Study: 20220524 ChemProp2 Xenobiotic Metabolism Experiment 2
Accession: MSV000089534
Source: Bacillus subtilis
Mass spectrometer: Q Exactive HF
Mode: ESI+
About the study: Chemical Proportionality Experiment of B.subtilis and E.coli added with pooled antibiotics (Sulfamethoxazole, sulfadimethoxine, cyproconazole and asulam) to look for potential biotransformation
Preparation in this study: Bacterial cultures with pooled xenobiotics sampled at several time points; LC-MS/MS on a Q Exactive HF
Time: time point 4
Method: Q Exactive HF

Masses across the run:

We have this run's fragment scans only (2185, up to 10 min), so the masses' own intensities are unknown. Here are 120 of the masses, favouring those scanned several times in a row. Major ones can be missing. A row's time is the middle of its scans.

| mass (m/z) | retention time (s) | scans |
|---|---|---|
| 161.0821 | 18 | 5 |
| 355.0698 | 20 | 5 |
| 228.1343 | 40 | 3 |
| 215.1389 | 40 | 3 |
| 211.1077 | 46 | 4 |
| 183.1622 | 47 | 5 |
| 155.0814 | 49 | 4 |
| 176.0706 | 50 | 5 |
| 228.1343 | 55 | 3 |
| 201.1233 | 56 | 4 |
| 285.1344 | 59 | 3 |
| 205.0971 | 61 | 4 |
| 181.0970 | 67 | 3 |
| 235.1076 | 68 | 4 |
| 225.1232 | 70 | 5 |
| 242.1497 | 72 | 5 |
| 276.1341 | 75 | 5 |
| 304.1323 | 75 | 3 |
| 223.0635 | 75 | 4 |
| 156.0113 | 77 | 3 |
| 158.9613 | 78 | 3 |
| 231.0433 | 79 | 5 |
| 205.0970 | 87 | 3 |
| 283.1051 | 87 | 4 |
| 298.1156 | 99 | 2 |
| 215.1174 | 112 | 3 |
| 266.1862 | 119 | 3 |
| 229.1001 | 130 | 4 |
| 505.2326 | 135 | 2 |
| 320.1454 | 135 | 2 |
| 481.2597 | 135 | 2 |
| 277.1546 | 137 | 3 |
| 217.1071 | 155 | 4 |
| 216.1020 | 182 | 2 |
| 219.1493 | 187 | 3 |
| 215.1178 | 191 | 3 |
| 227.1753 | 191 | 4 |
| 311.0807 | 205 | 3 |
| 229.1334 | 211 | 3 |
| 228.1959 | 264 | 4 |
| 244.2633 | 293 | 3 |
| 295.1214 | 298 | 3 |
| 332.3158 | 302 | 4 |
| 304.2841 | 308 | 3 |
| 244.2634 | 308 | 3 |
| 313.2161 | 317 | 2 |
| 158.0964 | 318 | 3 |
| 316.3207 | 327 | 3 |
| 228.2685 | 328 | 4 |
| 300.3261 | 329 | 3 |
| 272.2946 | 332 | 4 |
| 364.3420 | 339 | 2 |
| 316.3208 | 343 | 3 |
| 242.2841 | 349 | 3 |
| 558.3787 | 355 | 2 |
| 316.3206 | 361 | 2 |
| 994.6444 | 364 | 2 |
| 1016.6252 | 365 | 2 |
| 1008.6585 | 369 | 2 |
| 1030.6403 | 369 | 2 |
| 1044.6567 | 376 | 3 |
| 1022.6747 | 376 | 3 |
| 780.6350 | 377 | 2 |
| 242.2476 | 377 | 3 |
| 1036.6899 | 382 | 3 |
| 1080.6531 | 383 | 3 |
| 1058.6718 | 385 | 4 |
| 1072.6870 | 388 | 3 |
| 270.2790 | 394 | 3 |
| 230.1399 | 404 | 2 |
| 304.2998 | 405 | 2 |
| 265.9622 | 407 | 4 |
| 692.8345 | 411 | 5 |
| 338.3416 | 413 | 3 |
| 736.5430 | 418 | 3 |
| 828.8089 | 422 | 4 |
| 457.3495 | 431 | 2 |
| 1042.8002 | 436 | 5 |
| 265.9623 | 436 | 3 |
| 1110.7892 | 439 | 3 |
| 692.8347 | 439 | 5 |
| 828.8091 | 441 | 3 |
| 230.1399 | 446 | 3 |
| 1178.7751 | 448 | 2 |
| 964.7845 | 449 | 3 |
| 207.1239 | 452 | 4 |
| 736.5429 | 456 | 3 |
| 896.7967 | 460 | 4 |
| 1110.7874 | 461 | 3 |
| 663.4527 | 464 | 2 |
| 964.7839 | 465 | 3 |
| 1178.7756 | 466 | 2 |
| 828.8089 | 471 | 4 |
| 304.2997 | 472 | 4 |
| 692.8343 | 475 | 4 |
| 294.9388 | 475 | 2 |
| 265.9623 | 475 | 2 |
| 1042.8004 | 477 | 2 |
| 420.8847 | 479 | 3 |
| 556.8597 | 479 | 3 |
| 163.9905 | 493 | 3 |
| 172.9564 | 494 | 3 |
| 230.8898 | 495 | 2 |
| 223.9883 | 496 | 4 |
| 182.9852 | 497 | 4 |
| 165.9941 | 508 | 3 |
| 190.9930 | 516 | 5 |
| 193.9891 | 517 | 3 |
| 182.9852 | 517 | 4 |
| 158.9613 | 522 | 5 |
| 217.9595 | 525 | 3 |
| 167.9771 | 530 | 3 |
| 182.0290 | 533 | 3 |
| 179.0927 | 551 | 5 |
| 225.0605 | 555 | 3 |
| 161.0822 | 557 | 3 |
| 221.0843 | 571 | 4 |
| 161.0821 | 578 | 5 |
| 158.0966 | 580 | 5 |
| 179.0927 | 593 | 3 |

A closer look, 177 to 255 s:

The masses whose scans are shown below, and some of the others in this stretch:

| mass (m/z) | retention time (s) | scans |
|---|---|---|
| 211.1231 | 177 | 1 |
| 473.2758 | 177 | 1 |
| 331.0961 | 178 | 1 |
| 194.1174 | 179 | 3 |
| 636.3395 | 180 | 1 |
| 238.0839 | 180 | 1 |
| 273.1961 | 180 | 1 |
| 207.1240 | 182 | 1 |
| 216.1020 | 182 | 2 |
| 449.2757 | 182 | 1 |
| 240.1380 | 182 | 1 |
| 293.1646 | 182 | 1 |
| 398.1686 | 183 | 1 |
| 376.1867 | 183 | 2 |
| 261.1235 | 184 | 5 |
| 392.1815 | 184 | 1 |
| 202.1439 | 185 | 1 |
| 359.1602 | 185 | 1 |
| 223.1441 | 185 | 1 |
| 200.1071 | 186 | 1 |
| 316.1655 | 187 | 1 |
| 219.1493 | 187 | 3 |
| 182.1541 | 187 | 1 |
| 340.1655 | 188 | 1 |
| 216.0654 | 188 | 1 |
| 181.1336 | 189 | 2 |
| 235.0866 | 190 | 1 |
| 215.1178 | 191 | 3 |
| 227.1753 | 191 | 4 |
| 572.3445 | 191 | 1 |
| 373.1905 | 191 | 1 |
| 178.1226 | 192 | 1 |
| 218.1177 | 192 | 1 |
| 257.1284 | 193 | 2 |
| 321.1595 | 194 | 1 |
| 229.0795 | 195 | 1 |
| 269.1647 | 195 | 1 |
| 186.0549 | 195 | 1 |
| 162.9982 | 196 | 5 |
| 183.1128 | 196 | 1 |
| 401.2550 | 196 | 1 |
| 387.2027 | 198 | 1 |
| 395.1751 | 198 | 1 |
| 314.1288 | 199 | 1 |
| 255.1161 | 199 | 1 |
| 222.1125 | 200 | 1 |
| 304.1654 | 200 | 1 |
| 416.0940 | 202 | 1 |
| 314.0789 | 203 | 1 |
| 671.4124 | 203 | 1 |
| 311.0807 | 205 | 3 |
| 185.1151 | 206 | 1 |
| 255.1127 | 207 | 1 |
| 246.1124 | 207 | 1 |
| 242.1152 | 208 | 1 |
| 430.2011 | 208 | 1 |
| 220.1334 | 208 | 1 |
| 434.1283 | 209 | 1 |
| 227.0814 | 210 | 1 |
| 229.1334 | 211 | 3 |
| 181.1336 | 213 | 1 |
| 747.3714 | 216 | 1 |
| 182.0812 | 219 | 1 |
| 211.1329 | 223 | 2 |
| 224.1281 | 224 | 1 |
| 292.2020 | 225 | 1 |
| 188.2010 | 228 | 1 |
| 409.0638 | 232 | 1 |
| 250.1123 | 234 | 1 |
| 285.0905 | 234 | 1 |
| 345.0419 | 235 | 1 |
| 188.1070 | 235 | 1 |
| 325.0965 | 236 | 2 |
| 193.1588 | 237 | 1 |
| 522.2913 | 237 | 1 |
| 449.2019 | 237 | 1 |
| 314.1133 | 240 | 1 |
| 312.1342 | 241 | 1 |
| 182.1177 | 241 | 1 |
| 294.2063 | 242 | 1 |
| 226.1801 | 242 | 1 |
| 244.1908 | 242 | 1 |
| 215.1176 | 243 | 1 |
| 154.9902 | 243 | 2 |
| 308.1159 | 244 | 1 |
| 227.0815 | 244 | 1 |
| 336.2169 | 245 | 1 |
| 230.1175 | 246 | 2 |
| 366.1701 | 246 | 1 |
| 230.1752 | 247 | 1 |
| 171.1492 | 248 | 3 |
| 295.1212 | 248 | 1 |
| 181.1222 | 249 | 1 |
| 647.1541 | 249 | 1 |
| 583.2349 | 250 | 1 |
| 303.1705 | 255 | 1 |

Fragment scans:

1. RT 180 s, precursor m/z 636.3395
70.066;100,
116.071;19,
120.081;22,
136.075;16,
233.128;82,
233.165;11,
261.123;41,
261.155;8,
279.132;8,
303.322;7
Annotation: C34H46N5O7+; most likely C34H45N5O7 as [M+H]+. No structure assigned.
Peak assignments:
  261.155: C10H21N4O4+
  261.123: C14H17N2O3+
  233.165: C14H21N2O+
  233.128: C13H17N2O2+
  136.075: C8H10NO+
  120.081: C8H10N+
  116.071: C5H10NO2+
  70.066: C4H8N+
Possible structures for C34H45N5O7 [M+H]+ (probability):
  0.07 CCC(C)C(NC(=O)C(N)Cc1ccccc1)C(=O)N1CCCC1C(=O)NC(Cc1ccc(O)cc1)C(=O)N1CCCC1C(=O)O (in silico)
  0.03 CC(C)CC(NC(=O)C(N)Cc1ccccc1)C(=O)N1CCCC1C(=O)NC(Cc1ccc(O)cc1)C(=O)N1CCCC1C(=O)O (in silico)
  0.90 something else

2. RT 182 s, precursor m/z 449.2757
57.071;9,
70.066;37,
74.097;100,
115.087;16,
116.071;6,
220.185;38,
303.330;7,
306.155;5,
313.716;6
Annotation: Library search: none. No formula scored well. Low-mass fragments fit 116.071 C5H10NO2+, 115.087 C5H11N2O+, 74.097 C4H12N+.

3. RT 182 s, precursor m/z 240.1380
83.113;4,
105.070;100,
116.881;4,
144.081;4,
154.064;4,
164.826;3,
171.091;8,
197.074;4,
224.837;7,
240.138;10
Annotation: Ion formula C16H18NO+; adduct and structure open.
Peak assignments:
  240.138: C16H18NO+ precursor
  144.081: C10H10N+
  105.070: C8H9+

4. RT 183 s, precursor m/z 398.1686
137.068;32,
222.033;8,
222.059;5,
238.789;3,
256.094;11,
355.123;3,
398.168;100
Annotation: Tentative composition C19H25N3NaO5+.
Peak assignments:
  398.168: C19H25N3NaO5+ precursor
  256.094: C13H15NNaO3+
  137.068: C5H10N2NaO+

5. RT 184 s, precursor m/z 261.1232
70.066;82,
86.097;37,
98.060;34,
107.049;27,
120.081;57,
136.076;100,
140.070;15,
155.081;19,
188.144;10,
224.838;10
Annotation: [M+H]+ of C14H16N2O3; probably cyclo(tyrosyl-prolyl), O=C1NC(Cc2ccc(O)cc2)C(=O)N2CCCC12 or a near isomer. Class: Carboxylic acids and derivatives.
Peak assignments:
  155.081: C7H11N2O2+
  140.070: C7H10NO2+
  136.076: C8H10NO+
  120.081: C8H10N+
  107.049: C7H7O+
  98.060: C5H8NO+
  86.097: C5H12N+
  70.066: C4H8N+

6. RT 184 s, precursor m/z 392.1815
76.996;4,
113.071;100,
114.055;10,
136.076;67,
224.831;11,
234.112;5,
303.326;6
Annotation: Tentative composition C19H26N3O6+.
Peak assignments:
  234.112: C13H16NO3+
  136.076: C8H10NO+
  114.055: C5H8NO2+
  113.071: C5H9N2O+

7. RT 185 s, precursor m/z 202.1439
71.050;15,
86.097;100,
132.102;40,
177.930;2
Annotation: C10H20NO3+; most likely C10H19NO3 as [M+H]+. No structure assigned. Class: Carboxylic acids and derivatives.
Peak assignments:
  132.102: C6H14NO2+
  86.097: C5H12N+
  71.050: C4H7O+

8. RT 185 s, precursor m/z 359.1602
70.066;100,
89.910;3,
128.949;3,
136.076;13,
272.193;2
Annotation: Tentative composition C19H23N2O5+.
Peak assignments:
  136.076: C8H10NO+
  70.066: C4H8N+

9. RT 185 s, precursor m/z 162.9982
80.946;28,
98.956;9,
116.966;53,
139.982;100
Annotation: Reads as inorganic or metal-containing ion.

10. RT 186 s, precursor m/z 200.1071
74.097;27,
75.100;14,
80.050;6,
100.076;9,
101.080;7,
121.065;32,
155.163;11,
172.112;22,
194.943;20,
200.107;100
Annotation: Tentative composition C13H14NO+.

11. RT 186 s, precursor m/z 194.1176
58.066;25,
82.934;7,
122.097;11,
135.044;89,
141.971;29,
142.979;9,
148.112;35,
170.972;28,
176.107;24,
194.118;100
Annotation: C11H16NO2+; most likely C11H15NO2 as [M+H]+. No structure assigned. A better scan would help confirm this.
Peak assignments:
  194.118: C11H16NO2+ precursor
  176.107: C11H14NO+
  148.112: C10H14N+
  135.044: C8H7O2+
  122.097: C8H12N+
  58.066: C3H8N+
Possible structures for C11H15NO2 [M+H]+ (probability):
  0.10 2-phenyl-2-(propylamino)acetic acid, CCCNC(C(=O)O)c1ccccc1
  0.90 something else

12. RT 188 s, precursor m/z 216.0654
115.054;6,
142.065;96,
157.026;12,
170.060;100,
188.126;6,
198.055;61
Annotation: C12H10NO3+; most likely C12H9NO3 as [M+H]+. No structure assigned.
Peak assignments:
  198.055: C12H8NO2+
  170.060: C11H8NO+
  142.065: C10H8N+
  115.054: C9H7+

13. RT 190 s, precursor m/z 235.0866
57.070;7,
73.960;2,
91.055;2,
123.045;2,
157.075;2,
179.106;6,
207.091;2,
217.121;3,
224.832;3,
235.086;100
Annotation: Tentative composition C15H11N2O+. A better scan would help confirm this.

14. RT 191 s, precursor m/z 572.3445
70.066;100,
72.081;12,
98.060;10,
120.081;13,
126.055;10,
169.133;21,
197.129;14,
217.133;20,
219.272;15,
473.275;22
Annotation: Tentatively CC(C)CC(NC(=O)C(Cc1ccccc1)NC(=O)C1CCCN1C(=O)C1CCCN1C(=O)C(N)C(C)C)C(=O)O or a related isomer (C30H45N5O6, [M+H]+). Class: Polypeptides.
Peak assignments:
  473.275: C25H37N4O5+
  217.133: C11H15N5+•
  197.129: C10H17N2O2+
  169.133: C9H17N2O+
  126.055: C6H8NO2+
  120.081: C8H10N+
  98.060: C5H8NO+
  72.081: C4H10N+
  70.066: C4H8N+

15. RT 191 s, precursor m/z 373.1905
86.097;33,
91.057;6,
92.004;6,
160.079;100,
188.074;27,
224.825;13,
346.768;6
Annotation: Tentative composition C24H25N2O2+. This ion alone may not settle the call. Some main peaks are unassigned, so the spectrum may be mixed.

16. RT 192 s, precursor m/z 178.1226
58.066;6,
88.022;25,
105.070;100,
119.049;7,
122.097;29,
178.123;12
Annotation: [M+H]+ of C11H15NO, probably N-Phenethylpropionamide, CCC(=O)NCCc1ccccc1. Class: Benzene and substituted derivatives.
Peak assignments:
  178.123: C11H16NO+ precursor
  122.097: C8H12N+ (piece *NCCc1ccccc1)
  119.049: C8H7O+
  105.070: C8H9+ (piece *CCc1ccccc1)
  58.066: C3H8N+
Possible structures for C11H15NO [M+H]+ (probability):
  0.76 N-Phenethylpropionamide, CCC(=O)NCCc1ccccc1
  0.24 something else

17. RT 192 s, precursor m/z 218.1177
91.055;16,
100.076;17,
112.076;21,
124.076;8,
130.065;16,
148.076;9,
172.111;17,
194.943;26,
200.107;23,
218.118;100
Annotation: C13H16NO2+; most likely C13H15NO2 as [M+H]+. No structure assigned.
Peak assignments:
  218.118: C13H16NO2+ precursor
  200.107: C13H14NO+
  172.111: C12H14N+
  148.076: C9H10NO+
  130.065: C9H8N+
  124.076: C7H10NO+
  112.076: C6H10NO+
  100.076: C5H10NO+
  91.055: C7H7+
Possible structures for C13H15NO2 [M+H]+ (probability):
  0.49 1-phenacylpiperidin-2-one, O=C(CN1CCCCC1=O)c1ccccc1
  0.04 O=C1CCCCN1C=Cc1ccccc1O (in silico)
  0.47 something else

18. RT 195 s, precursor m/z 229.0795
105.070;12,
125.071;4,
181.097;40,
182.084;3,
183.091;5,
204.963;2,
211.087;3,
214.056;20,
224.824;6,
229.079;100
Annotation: Tentative composition C13H13N2S+. This spectrum alone may not be enough to confirm it.

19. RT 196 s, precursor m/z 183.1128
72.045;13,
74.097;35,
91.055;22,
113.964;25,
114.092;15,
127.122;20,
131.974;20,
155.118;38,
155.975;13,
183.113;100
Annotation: Tentative composition C9H15N2O2+. This spectrum alone may not be enough to confirm it.
Peak assignments:
  183.113: C9H15N2O2+ precursor
  155.118: C8H15N2O+
  127.122: C7H15N2+
  114.092: C6H12NO+
  91.055: C7H7+
  74.097: C4H12N+
  72.045: C3H6NO+
Possible structures for C9H14N2O2 [M+H]+ (probability):
  0.16 Cyclo(dehydroala-Leu), C=C1NC(=O)C(CC(C)C)NC1=O
  0.03 Cyclo-(dehydroAla-Ile), C=C1NC(=O)C(C(C)CC)NC1=O
  0.81 something else

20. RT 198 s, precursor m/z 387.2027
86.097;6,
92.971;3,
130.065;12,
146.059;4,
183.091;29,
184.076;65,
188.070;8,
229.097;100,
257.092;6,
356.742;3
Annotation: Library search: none. Formula candidates: C20H27N4O4+ 0.85. The first would be C20H26N4O4 as [M+H]+. Assuming C20H27N4O4+: assigned product ions: 257.092 C14H13N2O3+, 229.097 C13H13N2O2+, 188.070 C11H10NO2+, 184.076 C12H10NO+, 183.091 C12H11N2+, 146.059 C9H8NO+, 130.065 C9H8N+, 86.097 C5H12N+.

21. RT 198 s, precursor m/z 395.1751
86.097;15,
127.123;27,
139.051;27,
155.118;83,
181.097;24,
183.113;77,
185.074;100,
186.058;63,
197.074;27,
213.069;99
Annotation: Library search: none. No formula scored well. Low-mass fragments fit 155.118 C8H15N2O+, 139.051 C6H7N2O2+, 127.123 C7H15N2+, 86.097 C5H12N+. Commonly read as 86.097 (leucine or isoleucine immonium), though other structures fit.

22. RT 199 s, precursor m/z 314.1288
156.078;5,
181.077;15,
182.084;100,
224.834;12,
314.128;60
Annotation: Tentative composition C20H16N3O+.
Peak assignments:
  314.128: C20H16N3O+ precursor
  182.084: C12H10N2+•
  181.077: C12H9N2+
Possible structures for C20H15N3O [M+H]+ (probability):
  0.27 3-(9H-pyrido[3,4-b]indol-1-ylmethyl)-1,3-dihydroindol-2-one, O=C1Nc2ccccc2C1Cc1nccc2c1[nH]c1ccccc12
  0.04 C#CCn1cc(C=NOCc2ccccc2C#N)c2ccccc21
  0.04 N-[3-(1H-benzimidazol-2-yl)phenyl]benzamide, O=C(Nc1cccc(-c2nc3ccccc3[nH]2)c1)c1ccccc1
  0.65 something else

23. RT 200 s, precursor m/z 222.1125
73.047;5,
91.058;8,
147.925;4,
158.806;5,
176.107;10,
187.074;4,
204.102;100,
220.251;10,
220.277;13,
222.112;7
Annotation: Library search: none. Formula candidates: C12H16NO3+ 0.92. The first would be C12H15NO3 as [M+H]+. Assuming C12H16NO3+: fragment formulas: 204.102 C12H14NO2+, 176.107 C11H14NO+. Precursor loses H2O to 204.102.

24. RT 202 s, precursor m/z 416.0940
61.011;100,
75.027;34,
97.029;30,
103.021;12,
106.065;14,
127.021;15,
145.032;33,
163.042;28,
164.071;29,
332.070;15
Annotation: C16H22N3O6S2+; most likely C16H21N3O6S2 as [M+H]+. No structure assigned.
Peak assignments:
  332.070: C15H14N3O4S+
  164.071: C9H10NO2+
  163.042: C6H11O3S+
  145.032: C6H9O2S+
  127.021: C6H7OS+
  106.065: C7H8N+
  103.021: C4H7OS+
  97.029: C5H5O2+
  75.027: C3H7S+
  61.011: C2H5S+
Possible structures for C16H21N3O6S2 [M+H]+ (probability):
  0.17 CSCC1OC(Nc2ccc(S(=O)(=O)Nc3cc(C)on3)cc2)C(O)C1O (in silico)
  0.83 something else

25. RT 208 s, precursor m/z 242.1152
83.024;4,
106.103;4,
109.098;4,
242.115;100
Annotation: Ion formula C13H17NNaO2+; adduct and structure open. This ion alone may not settle the call.

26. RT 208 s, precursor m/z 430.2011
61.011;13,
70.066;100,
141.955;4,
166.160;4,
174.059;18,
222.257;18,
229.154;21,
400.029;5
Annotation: C19H32N3O6S+; most likely C19H31N3O6S as [M+H]+. No structure assigned.
Peak assignments:
  229.154: C11H21N2O3+
  174.059: C7H12NO2S+
  166.160: C11H20N+
  70.066: C4H8N+
  61.011: C2H5S+

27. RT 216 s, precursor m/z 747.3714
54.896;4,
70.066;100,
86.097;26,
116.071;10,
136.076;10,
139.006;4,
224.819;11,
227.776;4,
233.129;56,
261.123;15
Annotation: Ion formula C39H51N6O9+; adduct and structure open. Class: Polypeptides.
Peak assignments:
  233.129: C13H17N2O2+
  136.076: C8H10NO+
  116.071: C5H10NO2+
  86.097: C5H12N+
  70.066: C4H8N+

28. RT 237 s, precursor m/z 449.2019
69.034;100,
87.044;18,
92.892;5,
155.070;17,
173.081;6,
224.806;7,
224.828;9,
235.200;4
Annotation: [M+H]+ of C20H32O11, probably CC(O)CC(=O)OC(C)CC(=O)OC(C)CC(=O)OC(C)CC(=O)OC(C)CC(=O)O. Class: Carboxylic acids and derivatives.
Peak assignments:
  173.081: C8H13O4+
  155.070: C8H11O3+
  87.044: C4H7O2+
  69.034: C4H5O+
Possible structures for C20H32O11 [M+H]+ (probability):
  0.76 CC(O)CC(=O)OC(C)CC(=O)OC(C)CC(=O)OC(C)CC(=O)OC(C)CC(=O)O
  0.24 something else

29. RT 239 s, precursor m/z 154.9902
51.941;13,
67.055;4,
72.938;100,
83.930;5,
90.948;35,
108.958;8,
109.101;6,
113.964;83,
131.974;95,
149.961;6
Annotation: Reads as inorganic or metal-containing ion.

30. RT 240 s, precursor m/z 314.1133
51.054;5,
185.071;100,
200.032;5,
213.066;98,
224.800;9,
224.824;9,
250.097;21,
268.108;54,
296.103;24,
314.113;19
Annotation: [M+H]+ of C16H15N3O4; best candidate, uncertain: CC(O)C(NC(=O)c1cc2c(cn1)[nH]c1ccccc12)C(=O)O.
Peak assignments:
  314.113: C16H16N3O4+ precursor
  296.103: C16H14N3O3+
  268.108: C15H14N3O2+
  213.066: C12H9N2O2+
  185.071: C11H9N2O+
Possible structures for C16H15N3O4 [M+H]+ (probability):
  0.64 CC(O)C(NC(=O)c1cc2c(cn1)[nH]c1ccccc12)C(=O)O
  0.36 something else

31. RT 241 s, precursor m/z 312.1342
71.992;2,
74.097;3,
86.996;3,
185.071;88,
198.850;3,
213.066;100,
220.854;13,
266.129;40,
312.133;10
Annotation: [M+H]+ of C17H17N3O3, probably CC(C)C(NC(=O)c1cc2c(cn1)[nH]c1ccccc12)C(=O)O.
Peak assignments:
  312.133: C17H18N3O3+ precursor
  266.129: C16H16N3O+
  213.066: C12H9N2O2+
  185.071: C11H9N2O+
Possible structures for C17H17N3O3 [M+H]+ (probability):
  0.77 CC(C)C(NC(=O)c1cc2c(cn1)[nH]c1ccccc12)C(=O)O
  0.23 something else

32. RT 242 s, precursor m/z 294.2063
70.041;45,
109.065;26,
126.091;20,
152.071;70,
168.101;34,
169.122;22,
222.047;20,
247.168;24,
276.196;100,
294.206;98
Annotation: C17H28NO3+; most likely C17H27NO3 as [M+H]+. No structure assigned.
Peak assignments:
  294.206: C17H28NO3+ precursor
  276.196: C17H26NO2+
  169.122: C10H17O2+
  168.101: C9H14NO2+
  152.071: C8H10NO2+
  126.091: C7H12NO+
  109.065: C7H9O+

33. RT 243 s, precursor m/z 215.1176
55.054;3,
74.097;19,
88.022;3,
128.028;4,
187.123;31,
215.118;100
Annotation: C13H15N2O+; most likely C13H14N2O as [M+H]+. No structure assigned.
Peak assignments:
  215.118: C13H15N2O+ precursor
  187.123: C12H15N2+
  55.054: C4H7+

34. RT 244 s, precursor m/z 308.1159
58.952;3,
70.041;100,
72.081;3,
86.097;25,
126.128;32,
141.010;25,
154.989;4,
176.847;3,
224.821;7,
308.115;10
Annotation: C15H19ClN3O2+; most likely C15H18ClN3O2 as [M+H]+. No structure assigned.
Peak assignments:
  308.115: C15H19ClN3O2+ precursor
  154.989: C7H4ClO2+
  141.010: C7H6ClO+
  126.128: C8H16N+
  86.097: C5H12N+

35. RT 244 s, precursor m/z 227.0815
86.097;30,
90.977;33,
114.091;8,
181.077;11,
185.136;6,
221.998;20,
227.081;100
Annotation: Tentative composition C13H11N2O2+. Possibly formed in the source.

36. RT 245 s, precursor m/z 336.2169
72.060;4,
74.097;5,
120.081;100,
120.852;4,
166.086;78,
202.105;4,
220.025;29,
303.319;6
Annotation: C19H30NO4+; most likely C19H29NO4 as [M+H]+. No structure assigned. Class: Carboxylic acids and derivatives.
Peak assignments:
  166.086: C9H12NO2+
  120.081: C8H10N+
  74.097: C4H12N+

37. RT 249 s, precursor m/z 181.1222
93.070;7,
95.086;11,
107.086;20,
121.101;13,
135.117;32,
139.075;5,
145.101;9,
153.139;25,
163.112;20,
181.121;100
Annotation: [M+H]+ of C11H16O2; best candidate, uncertain: Dihydroactinidiolide, CC1(C)CCCC2(C)OC(=O)C=C12. Class: Benzofurans.
Peak assignments:
  181.121: C11H17O2+ precursor
  163.112: C11H15O+
  145.101: C11H13+
  139.075: C8H11O2+
  135.117: C10H15+
  121.101: C9H13+
  107.086: C8H11+
  95.086: C7H11+
  93.070: C7H9+
Possible structures for C11H16O2 [M+H]+ (probability):
  0.58 Dihydroactinidiolide, CC1(C)CCCC2(C)OC(=O)C=C12
  0.03 2-(3,3-dimethyl-2-bicyclo[2.2.1]heptanylidene)acetic acid, CC1(C)C(=CC(=O)O)C2CCC1C2
  0.39 something else

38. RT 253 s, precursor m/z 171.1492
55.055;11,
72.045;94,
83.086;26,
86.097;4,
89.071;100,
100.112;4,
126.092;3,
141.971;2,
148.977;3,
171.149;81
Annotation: C9H19N2O+; most likely C9H18N2O as [M+H]+. No structure assigned.
Peak assignments:
  171.149: C9H19N2O+ precursor
  89.071: C3H9N2O+
  86.097: C5H12N+
  83.086: C6H11+
  72.045: C3H6NO+
  55.055: C4H7+
Possible structures for C9H18N2O [M+H]+ (probability):
  0.28 3-Cyclohexyl-1,1-dimethylurea, CN(C)C(=O)NC1CCCCC1
  0.72 something else

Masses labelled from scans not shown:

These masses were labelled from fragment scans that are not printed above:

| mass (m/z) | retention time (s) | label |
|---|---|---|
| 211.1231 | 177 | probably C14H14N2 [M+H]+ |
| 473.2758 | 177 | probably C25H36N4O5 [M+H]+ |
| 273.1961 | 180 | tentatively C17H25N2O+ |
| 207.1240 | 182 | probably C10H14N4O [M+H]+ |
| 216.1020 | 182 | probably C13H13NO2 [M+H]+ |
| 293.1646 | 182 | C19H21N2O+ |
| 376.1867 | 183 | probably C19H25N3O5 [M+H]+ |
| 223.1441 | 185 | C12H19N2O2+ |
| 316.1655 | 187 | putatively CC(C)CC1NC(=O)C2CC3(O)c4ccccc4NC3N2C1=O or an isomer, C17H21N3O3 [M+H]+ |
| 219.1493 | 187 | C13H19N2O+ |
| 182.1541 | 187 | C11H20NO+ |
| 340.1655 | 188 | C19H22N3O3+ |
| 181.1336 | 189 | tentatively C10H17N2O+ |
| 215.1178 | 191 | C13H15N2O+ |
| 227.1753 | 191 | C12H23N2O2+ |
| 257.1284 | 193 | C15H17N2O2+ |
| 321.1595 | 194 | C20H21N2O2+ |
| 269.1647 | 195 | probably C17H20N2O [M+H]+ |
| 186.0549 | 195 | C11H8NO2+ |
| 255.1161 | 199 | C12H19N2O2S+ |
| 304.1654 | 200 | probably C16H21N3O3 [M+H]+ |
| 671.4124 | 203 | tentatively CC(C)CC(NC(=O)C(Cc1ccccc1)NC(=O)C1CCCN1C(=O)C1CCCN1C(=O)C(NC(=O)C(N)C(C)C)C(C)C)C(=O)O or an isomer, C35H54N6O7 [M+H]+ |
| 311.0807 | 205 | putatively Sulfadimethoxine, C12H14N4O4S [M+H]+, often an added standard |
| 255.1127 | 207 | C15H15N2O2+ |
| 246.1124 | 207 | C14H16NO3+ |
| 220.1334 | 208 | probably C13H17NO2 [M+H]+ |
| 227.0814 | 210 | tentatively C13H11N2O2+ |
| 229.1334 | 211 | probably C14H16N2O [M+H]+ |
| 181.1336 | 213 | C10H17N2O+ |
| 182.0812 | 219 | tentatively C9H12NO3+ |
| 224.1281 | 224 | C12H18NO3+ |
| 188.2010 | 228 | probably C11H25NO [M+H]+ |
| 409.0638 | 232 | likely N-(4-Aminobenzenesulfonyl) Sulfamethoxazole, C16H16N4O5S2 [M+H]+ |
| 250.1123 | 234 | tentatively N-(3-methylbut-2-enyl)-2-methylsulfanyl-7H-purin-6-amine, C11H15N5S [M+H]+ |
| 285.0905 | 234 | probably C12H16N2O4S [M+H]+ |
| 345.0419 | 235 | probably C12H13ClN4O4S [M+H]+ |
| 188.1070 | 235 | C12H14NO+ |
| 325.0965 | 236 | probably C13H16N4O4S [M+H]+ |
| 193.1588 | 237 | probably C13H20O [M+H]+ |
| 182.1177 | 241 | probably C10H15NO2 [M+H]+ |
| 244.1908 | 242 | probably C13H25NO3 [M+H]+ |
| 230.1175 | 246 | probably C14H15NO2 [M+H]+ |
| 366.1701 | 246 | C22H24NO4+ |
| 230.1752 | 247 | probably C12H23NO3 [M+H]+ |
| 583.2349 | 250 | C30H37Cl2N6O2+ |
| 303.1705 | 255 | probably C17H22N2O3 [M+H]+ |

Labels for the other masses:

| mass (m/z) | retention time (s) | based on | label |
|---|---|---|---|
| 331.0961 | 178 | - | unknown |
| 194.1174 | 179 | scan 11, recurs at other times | probably C11H15NO2 [M+H]+ (perhaps background, or a peak's tail) |
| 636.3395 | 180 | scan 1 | probably C34H45N5O7 [M+H]+ |
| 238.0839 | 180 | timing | probably [M+Na]+ of the molecule that gives 216.1020 (C13H13NO2) |
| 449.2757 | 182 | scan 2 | unknown |
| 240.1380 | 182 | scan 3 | C16H18NO+ |
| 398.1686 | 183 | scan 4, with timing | probably [M+Na]+ of the molecule that gives 376.1867 (C19H25N3O5) |
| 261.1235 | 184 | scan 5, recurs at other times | likely cyclo(tyrosyl-prolyl) or an isomer, C14H16N2O3 [M+H]+ (perhaps background, or a peak's tail) |
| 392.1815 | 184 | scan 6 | tentatively C19H26N3O6+ |
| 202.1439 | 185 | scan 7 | probably C10H19NO3 [M+H]+ |
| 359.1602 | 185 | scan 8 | tentatively C19H23N2O5+ |
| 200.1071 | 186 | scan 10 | tentatively C13H14NO+ |
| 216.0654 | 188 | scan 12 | probably C12H9NO3 [M+H]+ |
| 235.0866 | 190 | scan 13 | tentatively C15H11N2O+ |
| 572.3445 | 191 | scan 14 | tentatively CC(C)CC(NC(=O)C(Cc1ccccc1)NC(=O)C1CCCN1C(=O)C1CCCN1C(=O)C(N)C(C)C)C(=O)O or an isomer, C30H45N5O6 [M+H]+ |
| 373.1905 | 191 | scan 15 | tentatively C24H25N2O2+ (the spectrum may be mixed) |
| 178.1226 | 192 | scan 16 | likely N-Phenethylpropionamide, C11H15NO [M+H]+ |
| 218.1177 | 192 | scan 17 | probably C13H15NO2 [M+H]+ |
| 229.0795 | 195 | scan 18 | tentatively C13H13N2S+ |
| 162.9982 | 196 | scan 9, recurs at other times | probably an inorganic or metal-containing ion (perhaps background, or a peak's tail) |
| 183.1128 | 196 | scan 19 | tentatively C9H15N2O2+ |
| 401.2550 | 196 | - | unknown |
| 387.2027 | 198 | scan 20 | unknown |
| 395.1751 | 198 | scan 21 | unknown |
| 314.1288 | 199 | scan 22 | tentatively C20H16N3O+ |
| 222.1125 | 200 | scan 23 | unknown |
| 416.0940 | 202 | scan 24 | probably C16H21N3O6S2 [M+H]+ |
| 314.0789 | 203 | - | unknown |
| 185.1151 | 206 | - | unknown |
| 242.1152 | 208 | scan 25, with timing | probably [M+Na]+ of the molecule that gives 220.1334 (C13H17NO2) |
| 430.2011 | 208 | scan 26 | probably C19H31N3O6S [M+H]+ |
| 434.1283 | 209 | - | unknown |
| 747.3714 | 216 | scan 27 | C39H51N6O9+ |
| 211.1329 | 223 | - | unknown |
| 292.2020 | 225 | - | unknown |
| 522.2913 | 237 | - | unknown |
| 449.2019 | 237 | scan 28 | likely CC(O)CC(=O)OC(C)CC(=O)OC(C)CC(=O)OC(C)CC(=O)OC(C)CC(=O)O, C20H32O11 [M+H]+ |
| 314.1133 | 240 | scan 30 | tentatively CC(O)C(NC(=O)c1cc2c(cn1)[nH]c1ccccc12)C(=O)O, C16H15N3O4 [M+H]+ |
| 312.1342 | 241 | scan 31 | likely CC(C)C(NC(=O)c1cc2c(cn1)[nH]c1ccccc12)C(=O)O, C17H17N3O3 [M+H]+ |
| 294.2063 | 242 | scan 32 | probably C17H27NO3 [M+H]+ |
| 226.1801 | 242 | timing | probably [M+H-H2O]+ of the molecule that gives 244.1908 (C13H25NO3) |
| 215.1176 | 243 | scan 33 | probably C13H14N2O [M+H]+ |
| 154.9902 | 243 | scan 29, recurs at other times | probably an inorganic or metal-containing ion (perhaps background, or a peak's tail) |
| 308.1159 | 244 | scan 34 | probably C15H18ClN3O2 [M+H]+ |
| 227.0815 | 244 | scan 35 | tentatively C13H11N2O2+ |
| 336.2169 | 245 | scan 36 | probably C19H29NO4 [M+H]+ |
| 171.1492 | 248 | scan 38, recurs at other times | probably C9H18N2O [M+H]+ (perhaps background, or a peak's tail) |
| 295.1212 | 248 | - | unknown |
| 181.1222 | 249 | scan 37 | tentatively Dihydroactinidiolide, C11H16O2 [M+H]+ |
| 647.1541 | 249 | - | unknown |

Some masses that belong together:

- At 182 s, 2 masses probably come from one molecule, C13H13NO2: 216.1020 [M+H]+ and 238.0839 [M+Na]+.
- At 183 s, 2 masses probably come from one molecule, C19H25N3O5: 376.1867 [M+H]+ and 398.1686 [M+Na]+.
- At 208 s, 2 masses probably come from one molecule, C13H17NO2: 220.1334 [M+H]+ and 242.1152 [M+Na]+.
- At 242 s, 2 masses probably come from one molecule, C13H25NO3: 244.1908 [M+H]+ and 226.1801 [M+H-H2O]+.